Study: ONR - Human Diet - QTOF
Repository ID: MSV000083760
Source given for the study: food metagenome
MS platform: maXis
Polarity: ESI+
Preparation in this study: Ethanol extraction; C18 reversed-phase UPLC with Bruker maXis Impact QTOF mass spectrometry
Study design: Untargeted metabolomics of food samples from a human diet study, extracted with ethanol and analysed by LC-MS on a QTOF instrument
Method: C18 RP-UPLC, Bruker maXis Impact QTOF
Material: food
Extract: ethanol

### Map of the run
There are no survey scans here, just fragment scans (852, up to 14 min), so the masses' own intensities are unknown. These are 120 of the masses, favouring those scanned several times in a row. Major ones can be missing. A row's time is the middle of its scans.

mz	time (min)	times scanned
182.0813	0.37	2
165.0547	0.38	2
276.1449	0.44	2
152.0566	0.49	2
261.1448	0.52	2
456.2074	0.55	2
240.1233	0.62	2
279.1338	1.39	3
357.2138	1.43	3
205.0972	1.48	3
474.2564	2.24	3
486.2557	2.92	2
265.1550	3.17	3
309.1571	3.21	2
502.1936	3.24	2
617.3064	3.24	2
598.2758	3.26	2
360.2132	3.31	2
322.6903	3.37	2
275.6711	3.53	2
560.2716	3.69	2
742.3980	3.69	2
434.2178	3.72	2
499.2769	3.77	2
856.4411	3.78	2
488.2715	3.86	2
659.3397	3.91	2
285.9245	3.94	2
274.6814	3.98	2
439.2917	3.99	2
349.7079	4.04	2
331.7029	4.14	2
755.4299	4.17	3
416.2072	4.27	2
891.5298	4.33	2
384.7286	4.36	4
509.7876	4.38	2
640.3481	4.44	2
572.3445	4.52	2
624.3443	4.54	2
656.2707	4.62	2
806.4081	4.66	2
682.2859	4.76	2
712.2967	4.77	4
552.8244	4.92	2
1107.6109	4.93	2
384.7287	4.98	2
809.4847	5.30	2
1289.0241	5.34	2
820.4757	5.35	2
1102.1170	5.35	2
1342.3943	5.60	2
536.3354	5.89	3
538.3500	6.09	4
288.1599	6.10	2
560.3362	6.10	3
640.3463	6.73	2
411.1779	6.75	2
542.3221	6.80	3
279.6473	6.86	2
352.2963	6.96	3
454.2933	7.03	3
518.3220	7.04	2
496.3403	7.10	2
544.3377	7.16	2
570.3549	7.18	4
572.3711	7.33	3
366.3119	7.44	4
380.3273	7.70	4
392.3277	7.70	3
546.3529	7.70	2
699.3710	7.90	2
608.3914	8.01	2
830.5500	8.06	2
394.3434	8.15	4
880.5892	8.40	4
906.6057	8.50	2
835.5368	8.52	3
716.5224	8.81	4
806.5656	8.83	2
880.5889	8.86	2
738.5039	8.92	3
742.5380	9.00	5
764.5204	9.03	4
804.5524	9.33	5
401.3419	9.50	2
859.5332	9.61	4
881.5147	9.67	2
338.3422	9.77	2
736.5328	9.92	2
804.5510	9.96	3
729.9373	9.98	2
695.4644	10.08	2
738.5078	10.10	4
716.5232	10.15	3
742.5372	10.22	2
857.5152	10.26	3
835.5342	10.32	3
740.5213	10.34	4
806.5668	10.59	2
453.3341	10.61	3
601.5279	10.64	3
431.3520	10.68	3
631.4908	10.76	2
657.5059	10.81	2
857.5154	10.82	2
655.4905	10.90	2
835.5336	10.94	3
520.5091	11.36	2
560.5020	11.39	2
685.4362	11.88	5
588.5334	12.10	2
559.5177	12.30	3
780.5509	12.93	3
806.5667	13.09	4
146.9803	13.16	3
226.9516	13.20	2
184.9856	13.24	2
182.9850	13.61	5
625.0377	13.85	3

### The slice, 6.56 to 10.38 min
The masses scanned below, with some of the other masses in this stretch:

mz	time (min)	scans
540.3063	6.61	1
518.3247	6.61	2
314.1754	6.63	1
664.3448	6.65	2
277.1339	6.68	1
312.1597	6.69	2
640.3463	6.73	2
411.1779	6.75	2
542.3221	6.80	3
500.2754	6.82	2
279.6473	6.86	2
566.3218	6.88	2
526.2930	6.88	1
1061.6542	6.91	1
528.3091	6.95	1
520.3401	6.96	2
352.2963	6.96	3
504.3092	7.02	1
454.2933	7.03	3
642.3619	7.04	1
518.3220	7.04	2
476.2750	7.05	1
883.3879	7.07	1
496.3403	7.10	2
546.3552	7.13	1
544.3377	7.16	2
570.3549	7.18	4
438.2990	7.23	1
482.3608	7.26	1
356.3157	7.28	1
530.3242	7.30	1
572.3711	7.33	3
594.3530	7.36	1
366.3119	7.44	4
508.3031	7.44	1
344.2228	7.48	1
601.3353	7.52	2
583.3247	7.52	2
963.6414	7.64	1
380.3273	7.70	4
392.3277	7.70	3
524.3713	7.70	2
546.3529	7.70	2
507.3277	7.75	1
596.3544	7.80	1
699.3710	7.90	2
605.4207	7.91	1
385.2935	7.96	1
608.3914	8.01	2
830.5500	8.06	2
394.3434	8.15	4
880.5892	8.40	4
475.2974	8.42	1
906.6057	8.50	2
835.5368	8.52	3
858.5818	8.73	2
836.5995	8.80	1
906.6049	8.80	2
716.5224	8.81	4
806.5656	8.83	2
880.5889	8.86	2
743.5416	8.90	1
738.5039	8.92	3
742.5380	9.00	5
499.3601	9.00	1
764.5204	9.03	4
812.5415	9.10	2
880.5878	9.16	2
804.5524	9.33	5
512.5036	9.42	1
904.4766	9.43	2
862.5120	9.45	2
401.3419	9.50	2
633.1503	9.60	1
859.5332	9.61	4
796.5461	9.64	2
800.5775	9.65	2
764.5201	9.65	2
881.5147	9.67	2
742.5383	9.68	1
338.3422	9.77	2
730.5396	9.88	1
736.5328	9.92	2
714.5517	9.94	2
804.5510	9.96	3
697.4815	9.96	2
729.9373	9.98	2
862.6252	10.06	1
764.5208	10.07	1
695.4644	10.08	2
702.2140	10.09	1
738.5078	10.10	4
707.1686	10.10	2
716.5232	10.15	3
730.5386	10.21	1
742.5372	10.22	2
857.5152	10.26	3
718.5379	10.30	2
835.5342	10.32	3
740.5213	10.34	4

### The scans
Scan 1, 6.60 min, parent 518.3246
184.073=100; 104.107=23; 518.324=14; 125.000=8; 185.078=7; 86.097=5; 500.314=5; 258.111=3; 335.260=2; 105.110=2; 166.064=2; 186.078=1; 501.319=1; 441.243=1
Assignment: Lipid: LPC 18:3 (C26H48NO7P, [M+H]+).
Annotated peaks:
  518.324 C26H49NO7P+ (precursor)
  500.314 C26H47NO6P+
  184.073 C5H15NO4P+
  125.000 C2H6O4P+
  104.107 C5H14NO+
  86.097 C5H12N+

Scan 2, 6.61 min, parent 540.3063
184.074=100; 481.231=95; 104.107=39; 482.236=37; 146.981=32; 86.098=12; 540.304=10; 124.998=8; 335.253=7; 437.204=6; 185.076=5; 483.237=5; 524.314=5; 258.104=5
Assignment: Comes out with scan 1, and together they fit one molecule, C26H48NO7P, as [M+H]+ there and [M+Na]+ here. So this ion is probably C26H48NNaO7P+.
Annotated peaks:
  540.304 C26H48NNaO7P+ (precursor)
  146.981 C2H5NaO4P+
  104.107 C5H14NO+

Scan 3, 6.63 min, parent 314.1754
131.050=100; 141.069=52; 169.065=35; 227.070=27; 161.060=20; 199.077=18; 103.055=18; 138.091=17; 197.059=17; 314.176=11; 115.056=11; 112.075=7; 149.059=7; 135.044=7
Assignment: Ion formula C19H24NO3+; adduct and structure open. (p = 1.00).
Annotated peaks:
  314.176 C19H24NO3+ (precursor)
  227.070 C14H11O3+
  197.059 C13H9O2+
  169.065 C12H9O+
  161.060 C10H9O2+
  149.059 C9H9O2+
  141.069 C11H9+
  138.091 C8H12NO+
  135.044 C8H7O2+
  131.050 C9H7O+
  112.075 C6H10NO+
  103.055 C8H7+

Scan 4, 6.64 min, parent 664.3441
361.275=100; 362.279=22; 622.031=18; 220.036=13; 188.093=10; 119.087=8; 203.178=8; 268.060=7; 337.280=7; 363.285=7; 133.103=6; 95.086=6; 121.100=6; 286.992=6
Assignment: Ion formula C31H55NO12P+; adduct and structure open. (p = 0.90).
Annotated peaks:
  361.275 C23H37O3+
  188.093 C8H14NO4+
  95.086 C7H11+

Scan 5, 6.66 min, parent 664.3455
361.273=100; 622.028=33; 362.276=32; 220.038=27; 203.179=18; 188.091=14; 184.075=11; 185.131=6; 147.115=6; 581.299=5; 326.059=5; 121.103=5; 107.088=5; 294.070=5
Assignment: Likely formula C31H54NO12P ([M+H]+, ion C31H55NO12P+). (p = 0.87).
Annotated peaks:
  361.273 C23H37O3+
  220.038 C7H11NO5P+
  203.179 C15H23+
  188.091 C8H14NO4+
  184.075 C12H10NO+
Chance of each structure for C31H54NO12P [M+H]+:
  CCCCCC=CCC=CCC=CCC=CCCCC(=O)OC(CO)COP(=O)(O)OCCNCC1(O)OCC(O)C(O)C1O (in silico), p=15%
  CCCCCC=CCC=CCC=CCC=CCCCC(=O)OCC(O)COP(=O)(O)OCCNCC1(O)OCC(O)C(O)C1O (in silico), p=6%
  not listed, p=79%

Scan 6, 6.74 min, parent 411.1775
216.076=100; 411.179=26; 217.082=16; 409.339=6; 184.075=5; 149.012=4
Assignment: Likely formula C22H28O6 ([M+Na]+, ion C22H28NaO6+). (p = 0.82).
Annotated peaks:
  411.179 C22H28NaO6+ (precursor)
  216.076 C11H13NaO3+•
Chance of each structure for C22H28O6 [M+Na]+:
  C=CCc1cc(OC)c(OC(C)C(O)c2ccc(OC)c(OC)c2)c(OC)c1, p=33%
  C=CCc1cc(OC)c(OC(C)C(OC)c2ccc(O)c(OC)c2)c(OC)c1, p=22%
  C=CCc1cc(OC)c(OC)cc1OC(C)C(O)c1ccc(OC)c(OC)c1 (in silico), p=3%
  not listed, p=42%

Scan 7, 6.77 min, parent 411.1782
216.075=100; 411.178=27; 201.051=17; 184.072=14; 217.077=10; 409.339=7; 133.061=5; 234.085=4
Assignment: Likely formula C22H28O6 ([M+Na]+, ion C22H28NaO6+). A better scan would help confirm this. (p = 0.76).
Annotated peaks:
  411.178 C22H28NaO6+ (precursor)
  216.075 C11H13NaO3+•
Chance of each structure for C22H28O6 [M+Na]+:
  C=CCc1cc(OC)c(OC(C)C(O)c2ccc(OC)c(OC)c2)c(OC)c1, p=27%
  C=CCc1cc(OC)c(OC(C)C(OC)c2ccc(O)c(OC)c2)c(OC)c1, p=18%
  not listed, p=55%

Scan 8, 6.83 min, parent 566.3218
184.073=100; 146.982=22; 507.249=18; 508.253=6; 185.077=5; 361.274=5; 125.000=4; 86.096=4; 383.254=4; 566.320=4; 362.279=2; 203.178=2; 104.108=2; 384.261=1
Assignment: Ion formula C28H50NNaO7P+; adduct and structure open. (p = 1.00).
Annotated peaks:
  566.320 C28H50NNaO7P+ (precursor)
  507.249 C25H41NaO7P+
  361.274 C23H37O3+
  146.982 C2H5NaO4P+
  86.096 C5H12N+

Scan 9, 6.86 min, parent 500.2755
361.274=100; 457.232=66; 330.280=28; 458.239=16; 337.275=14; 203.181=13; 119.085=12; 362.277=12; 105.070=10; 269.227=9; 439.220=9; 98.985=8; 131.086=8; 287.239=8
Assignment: Probably LPE 18:2, C23H44NO7P, as [M+Na]+. A better scan would help confirm this. (p = 0.89).
Annotated peaks:
  457.232 C21H39NaO7P+
  337.275 C21H37O3+
  330.280 C22H36NO+
  269.227 C20H29+
  131.086 C10H11+
  105.070 C8H9+

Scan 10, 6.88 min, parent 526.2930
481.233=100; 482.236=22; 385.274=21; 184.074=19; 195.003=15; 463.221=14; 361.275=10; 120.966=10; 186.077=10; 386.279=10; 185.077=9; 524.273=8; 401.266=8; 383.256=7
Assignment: Ion formula C27H45NO7P+; adduct and structure open. A better scan would help confirm this.

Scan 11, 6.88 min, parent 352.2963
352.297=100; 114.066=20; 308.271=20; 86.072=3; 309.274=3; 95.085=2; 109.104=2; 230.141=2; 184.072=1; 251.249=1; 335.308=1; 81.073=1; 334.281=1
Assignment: Best ion formula, uncertain: C20H38N3O2+. (p = 0.74).
Annotated peaks:
  352.297 C20H38N3O2+ (precursor)
  308.271 C18H34N3O+
  251.249 C16H31N2+
  114.066 C4H8N3O+

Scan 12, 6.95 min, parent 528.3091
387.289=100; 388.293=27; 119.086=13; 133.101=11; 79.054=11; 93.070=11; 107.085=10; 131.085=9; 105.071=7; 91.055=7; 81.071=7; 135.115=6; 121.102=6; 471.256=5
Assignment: lysophosphatidylethanolamine; LPE 22:5; C27H46NO7P; [M+H]+.
Annotated peaks:
  387.289 C25H39O3+
  133.101 C10H13+
  131.085 C10H11+
  121.102 C9H13+
  119.086 C9H11+
  107.085 C8H11+
  93.070 C7H9+
  91.055 C7H7+
  79.054 C6H7+

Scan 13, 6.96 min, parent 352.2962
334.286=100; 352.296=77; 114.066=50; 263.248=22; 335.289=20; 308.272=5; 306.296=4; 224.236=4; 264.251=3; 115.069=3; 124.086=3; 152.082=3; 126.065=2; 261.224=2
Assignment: Likely formula C20H37N3O2 ([M+H]+, ion C20H38N3O2+). (p = 0.82).
Annotated peaks:
  352.296 C20H38N3O2+ (precursor)
  334.286 C20H36N3O+
  263.248 C17H31N2+
  114.066 C4H8N3O+

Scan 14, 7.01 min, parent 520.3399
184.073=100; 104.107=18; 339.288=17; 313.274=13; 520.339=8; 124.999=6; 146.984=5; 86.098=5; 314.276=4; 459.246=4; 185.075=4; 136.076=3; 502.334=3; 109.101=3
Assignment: A weak lead: LPC 18:2, C26H50NO7P, [M+H]+. (p = 0.54).
Annotated peaks:
  520.339 C26H51NO7P+ (precursor)
  313.274 C19H37O3+
  184.073 C5H15NO4P+
  146.984 C4H4O4P+
  124.999 C2H6O4P+
  104.107 C5H14NO+

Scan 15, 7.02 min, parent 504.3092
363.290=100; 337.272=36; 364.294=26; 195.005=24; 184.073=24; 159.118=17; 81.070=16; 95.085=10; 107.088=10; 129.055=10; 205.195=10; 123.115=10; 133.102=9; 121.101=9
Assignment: Ion formula C25H47NO7P+; adduct and structure open. (p = 1.00).
Annotated peaks:
  363.290 C23H39O3+
  205.195 C15H25+
  195.005 C5H8O6P+
  184.073 C5H15NO4P+
  133.102 C10H13+
  129.055 C6H9O3+
  121.101 C9H13+
  95.085 C7H11+
  81.070 C6H9+

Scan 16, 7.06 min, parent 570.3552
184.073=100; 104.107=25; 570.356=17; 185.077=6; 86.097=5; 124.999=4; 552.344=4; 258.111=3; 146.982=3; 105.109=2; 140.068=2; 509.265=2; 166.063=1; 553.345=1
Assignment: Probably LPC 22:5, C30H52NO7P, as [M+H]+. (p = 0.89).
Annotated peaks:
  570.356 C30H53NO7P+ (precursor)
  552.344 C30H51NO6P+
  184.073 C5H15NO4P+
  124.999 C2H6O4P+
  104.107 C5H14NO+
  86.097 C5H12N+

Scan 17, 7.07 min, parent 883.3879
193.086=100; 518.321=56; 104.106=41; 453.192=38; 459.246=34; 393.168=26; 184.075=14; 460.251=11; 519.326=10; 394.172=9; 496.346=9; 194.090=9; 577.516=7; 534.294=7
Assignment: Ion formula C48H60NaO14+; adduct and structure open. A better scan would help confirm this. (p = 0.97).
Annotated peaks:
  518.321 C28H47NaO7+•
  453.192 C26H29O7+
  393.168 C22H26NaO5+
  193.086 C11H13O3+

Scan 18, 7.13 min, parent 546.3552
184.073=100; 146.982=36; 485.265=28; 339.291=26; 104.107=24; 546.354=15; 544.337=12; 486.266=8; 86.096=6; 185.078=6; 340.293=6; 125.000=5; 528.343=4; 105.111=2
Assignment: Likely formula C28H52NO7P ([M+H]+, ion C28H53NO7P+). (p = 0.84). Likely class: Glycerophospholipids.
Annotated peaks:
  546.354 C28H53NO7P+ (precursor)
  339.291 C21H39O3+
  184.073 C5H15NO4P+
  125.000 C2H6O4P+
  104.107 C5H14NO+
  86.096 C5H12N+

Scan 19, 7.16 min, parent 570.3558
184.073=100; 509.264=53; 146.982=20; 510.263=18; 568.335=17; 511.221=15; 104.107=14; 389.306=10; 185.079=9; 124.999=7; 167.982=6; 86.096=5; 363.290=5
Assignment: Ion formula C30H53NO7P+; adduct and structure open. A better scan would help confirm this.

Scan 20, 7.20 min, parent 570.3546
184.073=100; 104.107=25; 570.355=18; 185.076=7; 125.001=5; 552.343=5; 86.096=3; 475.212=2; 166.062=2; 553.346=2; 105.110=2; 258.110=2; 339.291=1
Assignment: Level 3: LPC 22:5 | C30H52NO7P | [M+H]+. Double-bond position and branching are not determined.
Annotated peaks:
  570.355 C30H53NO7P+ (precursor)
  184.073 C5H15NO4P+
  125.001 C2H6O4P+
  104.107 C5H14NO+

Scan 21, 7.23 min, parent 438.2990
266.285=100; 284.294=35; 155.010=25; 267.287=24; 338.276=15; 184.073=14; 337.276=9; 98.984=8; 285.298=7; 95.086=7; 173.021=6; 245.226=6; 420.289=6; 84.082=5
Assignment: Tentative: LPE O-16:1 (C21H44NO6P, [M+H]+).
Annotated peaks:
  420.289 C21H43NO5P+
  284.294 C18H38NO+
  266.285 C18H36N+
  155.010 C3H8O5P+
  98.984 H4O4P+
  95.086 C7H11+

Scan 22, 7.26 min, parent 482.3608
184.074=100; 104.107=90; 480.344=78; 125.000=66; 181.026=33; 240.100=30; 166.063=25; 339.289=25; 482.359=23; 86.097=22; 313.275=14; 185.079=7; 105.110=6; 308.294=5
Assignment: Tentative: LPC O-16:0 (C24H52NO6P, [M+H]+).
Annotated peaks:
  482.359 C24H53NO6P+ (precursor)
  184.074 C5H15NO4P+
  166.063 C5H13NO3P+
  125.000 C2H6O4P+
  104.107 C5H14NO+
  86.097 C5H12N+

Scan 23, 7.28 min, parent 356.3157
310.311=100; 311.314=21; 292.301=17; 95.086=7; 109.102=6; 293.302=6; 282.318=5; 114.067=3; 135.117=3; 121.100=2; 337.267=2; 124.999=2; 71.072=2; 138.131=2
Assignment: Likely formula C21H41NO3 ([M+H]+, ion C21H42NO3+). (p = 0.98).
Annotated peaks:
  310.311 C20H40NO+
  292.301 C20H38N+
  109.102 C8H13+
  95.086 C7H11+

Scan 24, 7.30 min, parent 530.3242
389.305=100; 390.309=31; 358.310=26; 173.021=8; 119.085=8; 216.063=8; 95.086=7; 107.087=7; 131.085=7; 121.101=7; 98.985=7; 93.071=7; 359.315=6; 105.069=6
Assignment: [M+H]+ of LPE 22:4, C27H48NO7P (rule-based lipid annotation).
Annotated peaks:
  389.305 C25H41O3+
  358.310 C24H40NO+
  216.063 C5H15NO6P+
  173.021 C3H10O6P+
  131.085 C10H11+
  121.101 C9H13+
  119.085 C9H11+
  105.069 C8H9+
  98.985 H4O4P+
  95.086 C7H11+

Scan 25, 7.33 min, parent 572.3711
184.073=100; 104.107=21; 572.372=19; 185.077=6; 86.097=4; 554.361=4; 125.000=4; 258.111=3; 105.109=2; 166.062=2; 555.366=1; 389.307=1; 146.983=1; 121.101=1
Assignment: lysophosphatidylcholine; LPC 22:4; C30H54NO7P; [M+H]+.
Annotated peaks:
  572.372 C30H55NO7P+ (precursor)
  554.361 C30H53NO6P+
  184.073 C5H15NO4P+
  104.107 C5H14NO+
  86.097 C5H12N+

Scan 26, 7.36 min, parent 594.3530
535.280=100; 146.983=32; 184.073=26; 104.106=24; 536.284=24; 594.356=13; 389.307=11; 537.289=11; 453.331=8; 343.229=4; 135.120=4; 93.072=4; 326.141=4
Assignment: Elutes with scan 25, and together they fit one molecule, C30H54NO7P, as [M+H]+ there and [M+Na]+ here. The ion is then C30H54NNaO7P+.
Annotated peaks:
  594.356 C30H54NNaO7P+ (precursor)
  535.280 C27H45NaO7P+
  389.307 C25H41O3+
  146.983 C2H5NaO4P+
  104.106 C5H14NO+

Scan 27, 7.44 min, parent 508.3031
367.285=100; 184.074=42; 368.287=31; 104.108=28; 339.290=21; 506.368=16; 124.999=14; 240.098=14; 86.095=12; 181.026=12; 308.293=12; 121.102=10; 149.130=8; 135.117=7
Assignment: Ion formula C24H47NO8P+; adduct and structure open. (p = 1.00).
Annotated peaks:
  367.285 C22H39O4+
  339.290 C21H39O3+
  184.074 C5H15NO4P+
  181.026 C5H10O5P+
  135.117 C10H15+
  124.999 C2H6O4P+
  104.108 C5H14NO+

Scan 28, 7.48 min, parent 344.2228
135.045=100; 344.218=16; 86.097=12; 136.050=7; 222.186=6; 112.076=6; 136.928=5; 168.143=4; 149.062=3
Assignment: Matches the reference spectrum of Piperolein B. Formula C21H29NO3, ion [M+H]+, structure O=C(CCCCCCC=Cc1ccc2c(c1)OCO2)N1CCCCC1.
Annotated peaks:
  222.186 C14H24NO+
  135.045 C8H7O2+
  112.076 C6H10NO+
  86.097 C5H12N+

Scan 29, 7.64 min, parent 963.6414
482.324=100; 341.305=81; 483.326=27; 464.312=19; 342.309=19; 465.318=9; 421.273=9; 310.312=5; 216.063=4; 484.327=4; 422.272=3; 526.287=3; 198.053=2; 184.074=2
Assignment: Ion formula C46H97N2O14P2+; adduct and structure open. (p = 0.95). Likely class: Glycerophospholipids.
Annotated peaks:
  482.324 C23H49NO7P+
  465.318 C22H45N2O8+
  341.305 C21H41O3+
  216.063 C5H15NO6P+

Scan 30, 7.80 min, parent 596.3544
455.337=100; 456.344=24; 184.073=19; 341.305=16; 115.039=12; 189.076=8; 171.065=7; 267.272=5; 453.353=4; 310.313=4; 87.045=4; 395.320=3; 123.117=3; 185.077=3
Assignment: Ion formula C28H55NO10P+; adduct and structure open. (p = 0.98).
Annotated peaks:
  456.344 C22H51NO6P+
  455.337 C26H47O6+
  341.305 C21H41O3+
  189.076 C8H13O5+
  184.073 C5H15NO4P+
  171.065 C8H11O4+
  115.039 C5H7O3+

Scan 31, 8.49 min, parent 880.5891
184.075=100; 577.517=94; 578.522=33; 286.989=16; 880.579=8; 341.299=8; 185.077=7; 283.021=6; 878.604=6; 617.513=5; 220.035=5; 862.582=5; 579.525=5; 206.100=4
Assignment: Best ion formula, uncertain: C45H87NO13P+.

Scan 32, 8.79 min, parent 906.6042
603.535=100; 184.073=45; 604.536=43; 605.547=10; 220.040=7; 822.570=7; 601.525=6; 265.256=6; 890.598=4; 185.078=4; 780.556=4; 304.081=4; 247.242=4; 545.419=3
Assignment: [M+H]+ of C47H88NO13P; a weak lead is CCCCCC=CCC=CCCCCCCCC(=O)OC(COC(=O)CCCCCCCCCCCCCCCCC)COP(=O)(O)OCCNCC1(O)OCC(O)C(O)C1O or something close to it. (p = 0.52). Likely class: Glycerophospholipids.
Annotated peaks:
  780.556 C44H79NO8P+
  603.535 C39H71O4+
  184.073 C5H15NO4P+
Chance of each structure for C47H88NO13P [M+H]+:
  CCCCCC=CCC=CCCCCCCCC(=O)OC(COC(=O)CCCCCCCCCCCCCCCCC)COP(=O)(O)OCCNCC1(O)OCC(O)C(O)C1O, p=29%
  not listed, p=71%

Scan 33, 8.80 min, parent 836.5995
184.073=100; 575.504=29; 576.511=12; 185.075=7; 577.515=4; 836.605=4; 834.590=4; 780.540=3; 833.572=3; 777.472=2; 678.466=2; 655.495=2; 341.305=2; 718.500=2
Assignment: A weak lead: PC 36:1;O3, C44H86NO11P, [M+H]+. A better scan would help confirm this. (p = 0.58).
Annotated peaks:
  836.605 C44H87NO11P+ (precursor)
  576.511 C33H71NO4P+
  575.504 C37H67O4+
  184.073 C5H15NO4P+

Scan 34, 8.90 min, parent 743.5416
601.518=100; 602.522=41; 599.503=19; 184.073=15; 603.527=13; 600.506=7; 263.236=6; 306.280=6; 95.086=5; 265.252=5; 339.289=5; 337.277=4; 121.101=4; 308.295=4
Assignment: Ion formula C41H77NO8P+; adduct and structure open. The selected precursor is its M+1 isotope peak. (p = 0.97)

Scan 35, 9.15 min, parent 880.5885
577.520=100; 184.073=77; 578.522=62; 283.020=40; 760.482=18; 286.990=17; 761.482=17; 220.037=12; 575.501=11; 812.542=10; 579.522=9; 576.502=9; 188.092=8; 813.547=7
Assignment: [M+H]+ of C45H86NO13P; a weak lead is CCCCCCCCC=CCCCCCCCC(=O)OC(COC(=O)CCCCCCCCCCCCCCC)COP(=O)(O)OCCNCC1(O)OCC(O)C(O)C1O or something close to it. (p = 0.53).
Annotated peaks:
  813.547 C41H82O13P+
  577.520 C37H69O4+
  220.037 C7H11NO5P+
  188.092 C8H14NO4+
  184.073 C5H15NO4P+

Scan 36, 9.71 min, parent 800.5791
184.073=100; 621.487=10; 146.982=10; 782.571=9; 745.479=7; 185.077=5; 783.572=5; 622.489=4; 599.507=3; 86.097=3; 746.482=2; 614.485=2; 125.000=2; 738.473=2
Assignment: A weak lead: PC 36:3;O, C44H82NO9P, [M+H]+. (p = 0.57).
Annotated peaks:
  782.571 C44H81NO8P+
  184.073 C5H15NO4P+

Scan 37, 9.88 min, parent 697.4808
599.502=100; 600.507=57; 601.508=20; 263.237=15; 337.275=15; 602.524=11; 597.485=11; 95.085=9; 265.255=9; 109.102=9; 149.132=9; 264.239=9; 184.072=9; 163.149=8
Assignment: Likely formula C39H69O8P ([M+H]+, ion C39H70O8P+). A better scan would help confirm this. (p = 0.88).
Annotated peaks:
  599.502 C39H67O4+
  337.275 C21H37O3+
  263.237 C18H31O+
  163.149 C12H19+
  149.132 C11H17+
  109.102 C8H13+
  95.085 C7H11+

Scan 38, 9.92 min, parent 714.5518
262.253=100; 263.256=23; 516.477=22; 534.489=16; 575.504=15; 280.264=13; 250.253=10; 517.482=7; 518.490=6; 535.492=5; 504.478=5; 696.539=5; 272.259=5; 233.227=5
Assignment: A weak lead: HexCer 34:2;O3, C40H75NO9, [M+H]+. (p = 0.53).
Annotated peaks:
  575.504 C37H67O4+
  534.489 C34H64NO3+
  516.477 C34H62NO2+
  504.478 C33H62NO2+
  280.264 C18H34NO+
  272.259 C16H34NO2+
  262.253 C18H32N+
  250.253 C17H32N+
  233.227 C17H29+

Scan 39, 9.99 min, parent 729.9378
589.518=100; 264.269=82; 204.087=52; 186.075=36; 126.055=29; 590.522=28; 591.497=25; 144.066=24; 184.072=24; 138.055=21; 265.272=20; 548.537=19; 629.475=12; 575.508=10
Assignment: Small ions: 126.055 C6H8NO2+.

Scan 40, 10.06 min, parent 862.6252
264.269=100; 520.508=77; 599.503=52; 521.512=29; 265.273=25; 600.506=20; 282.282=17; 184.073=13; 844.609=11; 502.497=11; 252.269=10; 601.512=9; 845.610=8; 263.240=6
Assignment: Likely formula C46H87NO13 ([M+H]+, ion C46H88NO13+). A better scan would help confirm this. (p = 0.78).
Annotated peaks:
  520.508 C34H66NO2+
  502.497 C34H64NO+
  264.269 C18H34N+
  252.269 C17H34N+

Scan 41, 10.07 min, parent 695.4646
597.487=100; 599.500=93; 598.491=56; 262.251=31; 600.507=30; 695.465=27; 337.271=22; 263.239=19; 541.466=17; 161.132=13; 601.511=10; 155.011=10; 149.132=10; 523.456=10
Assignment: Likely formula C37H69O8P ([M+Na]+, ion C37H69NaO8P+). A better scan would help confirm this. (p = 0.79).
Annotated peaks:
  695.465 C37H69NaO8P+ (precursor)
  599.500 C37H68NaO4+
  597.487 C37H66NaO4+
  337.271 C19H38NaO3+
  161.132 C12H17+
  149.132 C11H17+

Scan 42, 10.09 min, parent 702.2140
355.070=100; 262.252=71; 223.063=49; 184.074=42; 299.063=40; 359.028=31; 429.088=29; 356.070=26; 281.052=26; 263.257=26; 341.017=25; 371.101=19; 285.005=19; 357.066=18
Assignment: Not annotated.

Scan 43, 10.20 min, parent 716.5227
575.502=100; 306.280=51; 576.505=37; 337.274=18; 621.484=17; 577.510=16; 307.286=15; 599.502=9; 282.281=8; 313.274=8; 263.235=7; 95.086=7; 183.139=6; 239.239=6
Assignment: Ion formula C39H75NO8P+; adduct and structure open. (p = 0.99).
Annotated peaks:
  621.484 C34H70O7P+
  337.274 C21H37O3+
  313.274 C19H37O3+
  306.280 C20H36NO+
  183.139 C11H19O2+
  95.086 C7H11+

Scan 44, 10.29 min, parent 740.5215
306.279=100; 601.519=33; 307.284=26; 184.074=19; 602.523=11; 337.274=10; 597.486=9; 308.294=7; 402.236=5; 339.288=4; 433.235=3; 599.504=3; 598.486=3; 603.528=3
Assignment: [M+H]+ of C41H74NO8P; probably LNAPE 18:2/N-18:2, CCCCCC=CCC=CCCCCCCCC(=O)NCCOP(=O)(O)OCC(O)COC(=O)CCCCCCCC=CCC=CCCCCC or a near isomer. (p = 0.76).
Annotated peaks:
  601.519 C39H69O4+
  597.486 C32H70O7P+
  337.274 C21H37O3+
  306.279 C20H36NO+
  184.074 C5H15NO4P+

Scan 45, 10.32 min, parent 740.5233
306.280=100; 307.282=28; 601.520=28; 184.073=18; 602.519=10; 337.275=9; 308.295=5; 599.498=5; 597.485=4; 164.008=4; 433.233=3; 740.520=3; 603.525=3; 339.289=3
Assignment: [M+H]+ of C41H74NO8P; probably LNAPE 18:2/N-18:2, CCCCCC=CCC=CCCCCCCCC(=O)NCCOP(=O)(O)OCC(O)COC(=O)CCCCCCCC=CCC=CCCCCC or a near isomer. (p = 0.76).
Annotated peaks:
  740.520 C41H75NO8P+ (precursor)
  601.520 C39H69O4+
  597.485 C32H70O7P+
  308.295 C20H38NO+
  306.280 C20H36NO+
  184.073 C5H15NO4P+

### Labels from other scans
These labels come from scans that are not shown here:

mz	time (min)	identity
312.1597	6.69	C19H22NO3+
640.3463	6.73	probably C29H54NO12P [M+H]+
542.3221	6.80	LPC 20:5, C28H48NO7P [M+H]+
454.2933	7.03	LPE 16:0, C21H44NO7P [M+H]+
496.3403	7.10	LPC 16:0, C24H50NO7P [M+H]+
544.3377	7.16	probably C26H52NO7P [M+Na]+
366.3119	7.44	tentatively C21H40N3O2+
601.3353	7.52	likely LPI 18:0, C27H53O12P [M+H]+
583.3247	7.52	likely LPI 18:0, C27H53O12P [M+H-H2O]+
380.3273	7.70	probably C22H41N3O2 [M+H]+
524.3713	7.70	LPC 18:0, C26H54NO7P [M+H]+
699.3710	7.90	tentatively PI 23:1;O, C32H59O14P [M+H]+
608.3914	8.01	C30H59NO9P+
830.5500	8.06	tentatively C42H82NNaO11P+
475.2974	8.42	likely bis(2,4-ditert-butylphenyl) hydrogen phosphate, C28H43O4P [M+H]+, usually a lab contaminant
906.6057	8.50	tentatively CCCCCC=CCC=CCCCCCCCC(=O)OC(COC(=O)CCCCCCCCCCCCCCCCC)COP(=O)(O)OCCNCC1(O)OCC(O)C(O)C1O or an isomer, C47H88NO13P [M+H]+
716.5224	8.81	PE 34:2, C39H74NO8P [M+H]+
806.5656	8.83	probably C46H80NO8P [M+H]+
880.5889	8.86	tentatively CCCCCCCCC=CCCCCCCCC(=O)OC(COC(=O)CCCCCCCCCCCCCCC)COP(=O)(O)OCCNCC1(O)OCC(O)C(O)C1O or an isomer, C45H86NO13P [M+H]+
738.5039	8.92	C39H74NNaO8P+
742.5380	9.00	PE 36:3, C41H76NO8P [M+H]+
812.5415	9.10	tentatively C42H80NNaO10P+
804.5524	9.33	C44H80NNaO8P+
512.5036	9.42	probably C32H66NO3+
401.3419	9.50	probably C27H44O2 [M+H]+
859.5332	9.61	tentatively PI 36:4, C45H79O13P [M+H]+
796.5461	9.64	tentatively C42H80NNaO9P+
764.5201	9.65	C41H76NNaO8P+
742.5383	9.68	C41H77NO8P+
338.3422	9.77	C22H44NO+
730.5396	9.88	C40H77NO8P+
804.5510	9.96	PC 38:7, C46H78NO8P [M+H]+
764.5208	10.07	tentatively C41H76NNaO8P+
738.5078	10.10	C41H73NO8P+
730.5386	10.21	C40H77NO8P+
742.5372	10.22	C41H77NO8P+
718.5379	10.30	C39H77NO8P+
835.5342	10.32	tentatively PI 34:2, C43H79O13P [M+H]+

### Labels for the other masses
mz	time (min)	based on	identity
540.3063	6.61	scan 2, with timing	probably [M+Na]+ of the molecule that gives 518.3247 (LPC 18:3)
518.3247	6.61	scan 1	LPC 18:3, C26H48NO7P [M+H]+
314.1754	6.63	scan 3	C19H24NO3+
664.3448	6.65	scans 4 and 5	probably C31H54NO12P [M+H]+
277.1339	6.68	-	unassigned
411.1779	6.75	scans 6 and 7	probably C22H28O6 [M+Na]+
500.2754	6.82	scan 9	likely LPE 18:2, C23H44NO7P [M+Na]+
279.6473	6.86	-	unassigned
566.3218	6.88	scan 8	C28H50NNaO7P+
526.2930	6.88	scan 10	probably C27H45NO7P+
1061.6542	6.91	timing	probably [2M+Na]+ of the molecule that gives 520.3401 (tentatively LPC 18:2)
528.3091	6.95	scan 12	LPE 22:5, C27H46NO7P [M+H]+
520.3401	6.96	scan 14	tentatively LPC 18:2, C26H50NO7P [M+H]+
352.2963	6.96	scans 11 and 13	probably C20H37N3O2 [M+H]+
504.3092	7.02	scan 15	C25H47NO7P+
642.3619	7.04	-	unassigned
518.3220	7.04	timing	probably [M+Na]+ of the molecule that gives 496.3403 (LPC 16:0)
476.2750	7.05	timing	probably [M+Na]+ of the molecule that gives 454.2933 (LPE 16:0)
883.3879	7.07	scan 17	probably C48H60NaO14+
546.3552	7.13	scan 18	probably C28H52NO7P [M+H]+
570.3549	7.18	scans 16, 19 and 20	likely LPC 22:5, C30H52NO7P [M+H]+
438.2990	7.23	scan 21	tentatively LPE O-16:1 or an isomer, C21H44NO6P [M+H]+
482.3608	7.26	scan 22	tentatively LPC O-16:0 or an isomer, C24H52NO6P [M+H]+
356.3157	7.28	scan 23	probably C21H41NO3 [M+H]+
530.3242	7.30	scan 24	LPE 22:4, C27H48NO7P [M+H]+
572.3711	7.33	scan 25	LPC 22:4, C30H54NO7P [M+H]+
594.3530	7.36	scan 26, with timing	probably [M+Na]+ of the molecule that gives 572.3711 (LPC 22:4)
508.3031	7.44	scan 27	C24H47NO8P+
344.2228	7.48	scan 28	putatively Piperolein B, C21H29NO3 [M+H]+
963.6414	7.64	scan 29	C46H97N2O14P2+
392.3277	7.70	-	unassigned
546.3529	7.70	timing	probably [M+Na]+ of the molecule that gives 524.3713 (LPC 18:0)
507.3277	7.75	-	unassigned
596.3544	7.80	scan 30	C28H55NO10P+
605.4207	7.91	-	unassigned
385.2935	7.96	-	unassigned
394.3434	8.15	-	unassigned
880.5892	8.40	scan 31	tentatively C45H87NO13P+
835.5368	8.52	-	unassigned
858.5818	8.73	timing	probably [M+Na]+ of the molecule that gives 836.5995 (tentatively PC 36:1;O3)
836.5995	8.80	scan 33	tentatively PC 36:1;O3, C44H86NO11P [M+H]+
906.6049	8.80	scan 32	tentatively CCCCCC=CCC=CCCCCCCCC(=O)OC(COC(=O)CCCCCCCCCCCCCCCCC)COP(=O)(O)OCCNCC1(O)OCC(O)C(O)C1O or an isomer, C47H88NO13P [M+H]+
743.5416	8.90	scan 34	perhaps an isotope peak of C41H77NO8P+
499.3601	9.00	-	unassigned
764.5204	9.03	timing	probably [M+Na]+ of the molecule that gives 742.5380 (PE 36:3)
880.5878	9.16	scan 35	tentatively CCCCCCCCC=CCCCCCCCC(=O)OC(COC(=O)CCCCCCCCCCCCCCC)COP(=O)(O)OCCNCC1(O)OCC(O)C(O)C1O or an isomer, C45H86NO13P [M+H]+
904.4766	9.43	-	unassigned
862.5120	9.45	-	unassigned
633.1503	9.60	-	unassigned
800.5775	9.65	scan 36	tentatively PC 36:3;O, C44H82NO9P [M+H]+
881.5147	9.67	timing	probably [M+Na]+ of the molecule that gives 859.5332 (tentatively PI 36:4)
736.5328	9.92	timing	probably [M+Na]+ of the molecule that gives 714.5517 (tentatively HexCer 34:2;O3)
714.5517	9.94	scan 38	tentatively HexCer 34:2;O3, C40H75NO9 [M+H]+
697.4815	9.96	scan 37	probably C39H69O8P [M+H]+
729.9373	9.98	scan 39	unassigned
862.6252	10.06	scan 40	probably C46H87NO13 [M+H]+
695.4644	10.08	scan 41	probably C37H69O8P [M+Na]+
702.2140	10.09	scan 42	unassigned
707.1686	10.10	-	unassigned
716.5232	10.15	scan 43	C39H75NO8P+
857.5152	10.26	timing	probably [M+Na]+ of the molecule that gives 835.5342 (tentatively PI 34:2)
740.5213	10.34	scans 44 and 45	likely LNAPE 18:2/N-18:2 or an isomer, C41H74NO8P [M+H]+

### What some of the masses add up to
- At 6.61 min, 2 masses probably come from one molecule, LPC 18:3 (C26H48NO7P): 518.3247 [M+H]+ and 540.3063 [M+Na]+.
- At 6.96 min, 2 masses probably come from one molecule, tentatively LPC 18:2 (C26H50NO7P): 520.3401 [M+H]+ and 1061.6542 [2M+Na]+.
- At 7.03 min, 2 masses probably come from one molecule, LPE 16:0 (C21H44NO7P): 454.2933 [M+H]+ and 476.2750 [M+Na]+.
- At 7.10 min, 2 masses probably come from one molecule, LPC 16:0 (C24H50NO7P): 496.3403 [M+H]+ and 518.3220 [M+Na]+.
- At 7.33 min, 2 masses probably come from one molecule, LPC 22:4 (C30H54NO7P): 572.3711 [M+H]+ and 594.3530 [M+Na]+.
- At 7.70 min, 2 masses probably come from one molecule, LPC 18:0 (C26H54NO7P): 524.3713 [M+H]+ and 546.3529 [M+Na]+.
- At 8.80 min, 2 masses probably come from one molecule, tentatively PC 36:1;O3 (C44H86NO11P): 836.5995 [M+H]+ and 858.5818 [M+Na]+.
- At 9.00 min, 2 masses probably come from one molecule, PE 36:3 (C41H76NO8P): 742.5380 [M+H]+ and 764.5204 [M+Na]+.
- At 9.61 min, 2 masses probably come from one molecule, tentatively PI 36:4 (C45H79O13P): 859.5332 [M+H]+ and 881.5147 [M+Na]+.
- At 9.94 min, 2 masses probably come from one molecule, tentatively HexCer 34:2;O3 (C40H75NO9): 714.5517 [M+H]+ and 736.5328 [M+Na]+.
- At 10.32 min, 2 masses probably come from one molecule, tentatively PI 34:2 (C43H79O13P): 835.5342 [M+H]+ and 857.5152 [M+Na]+.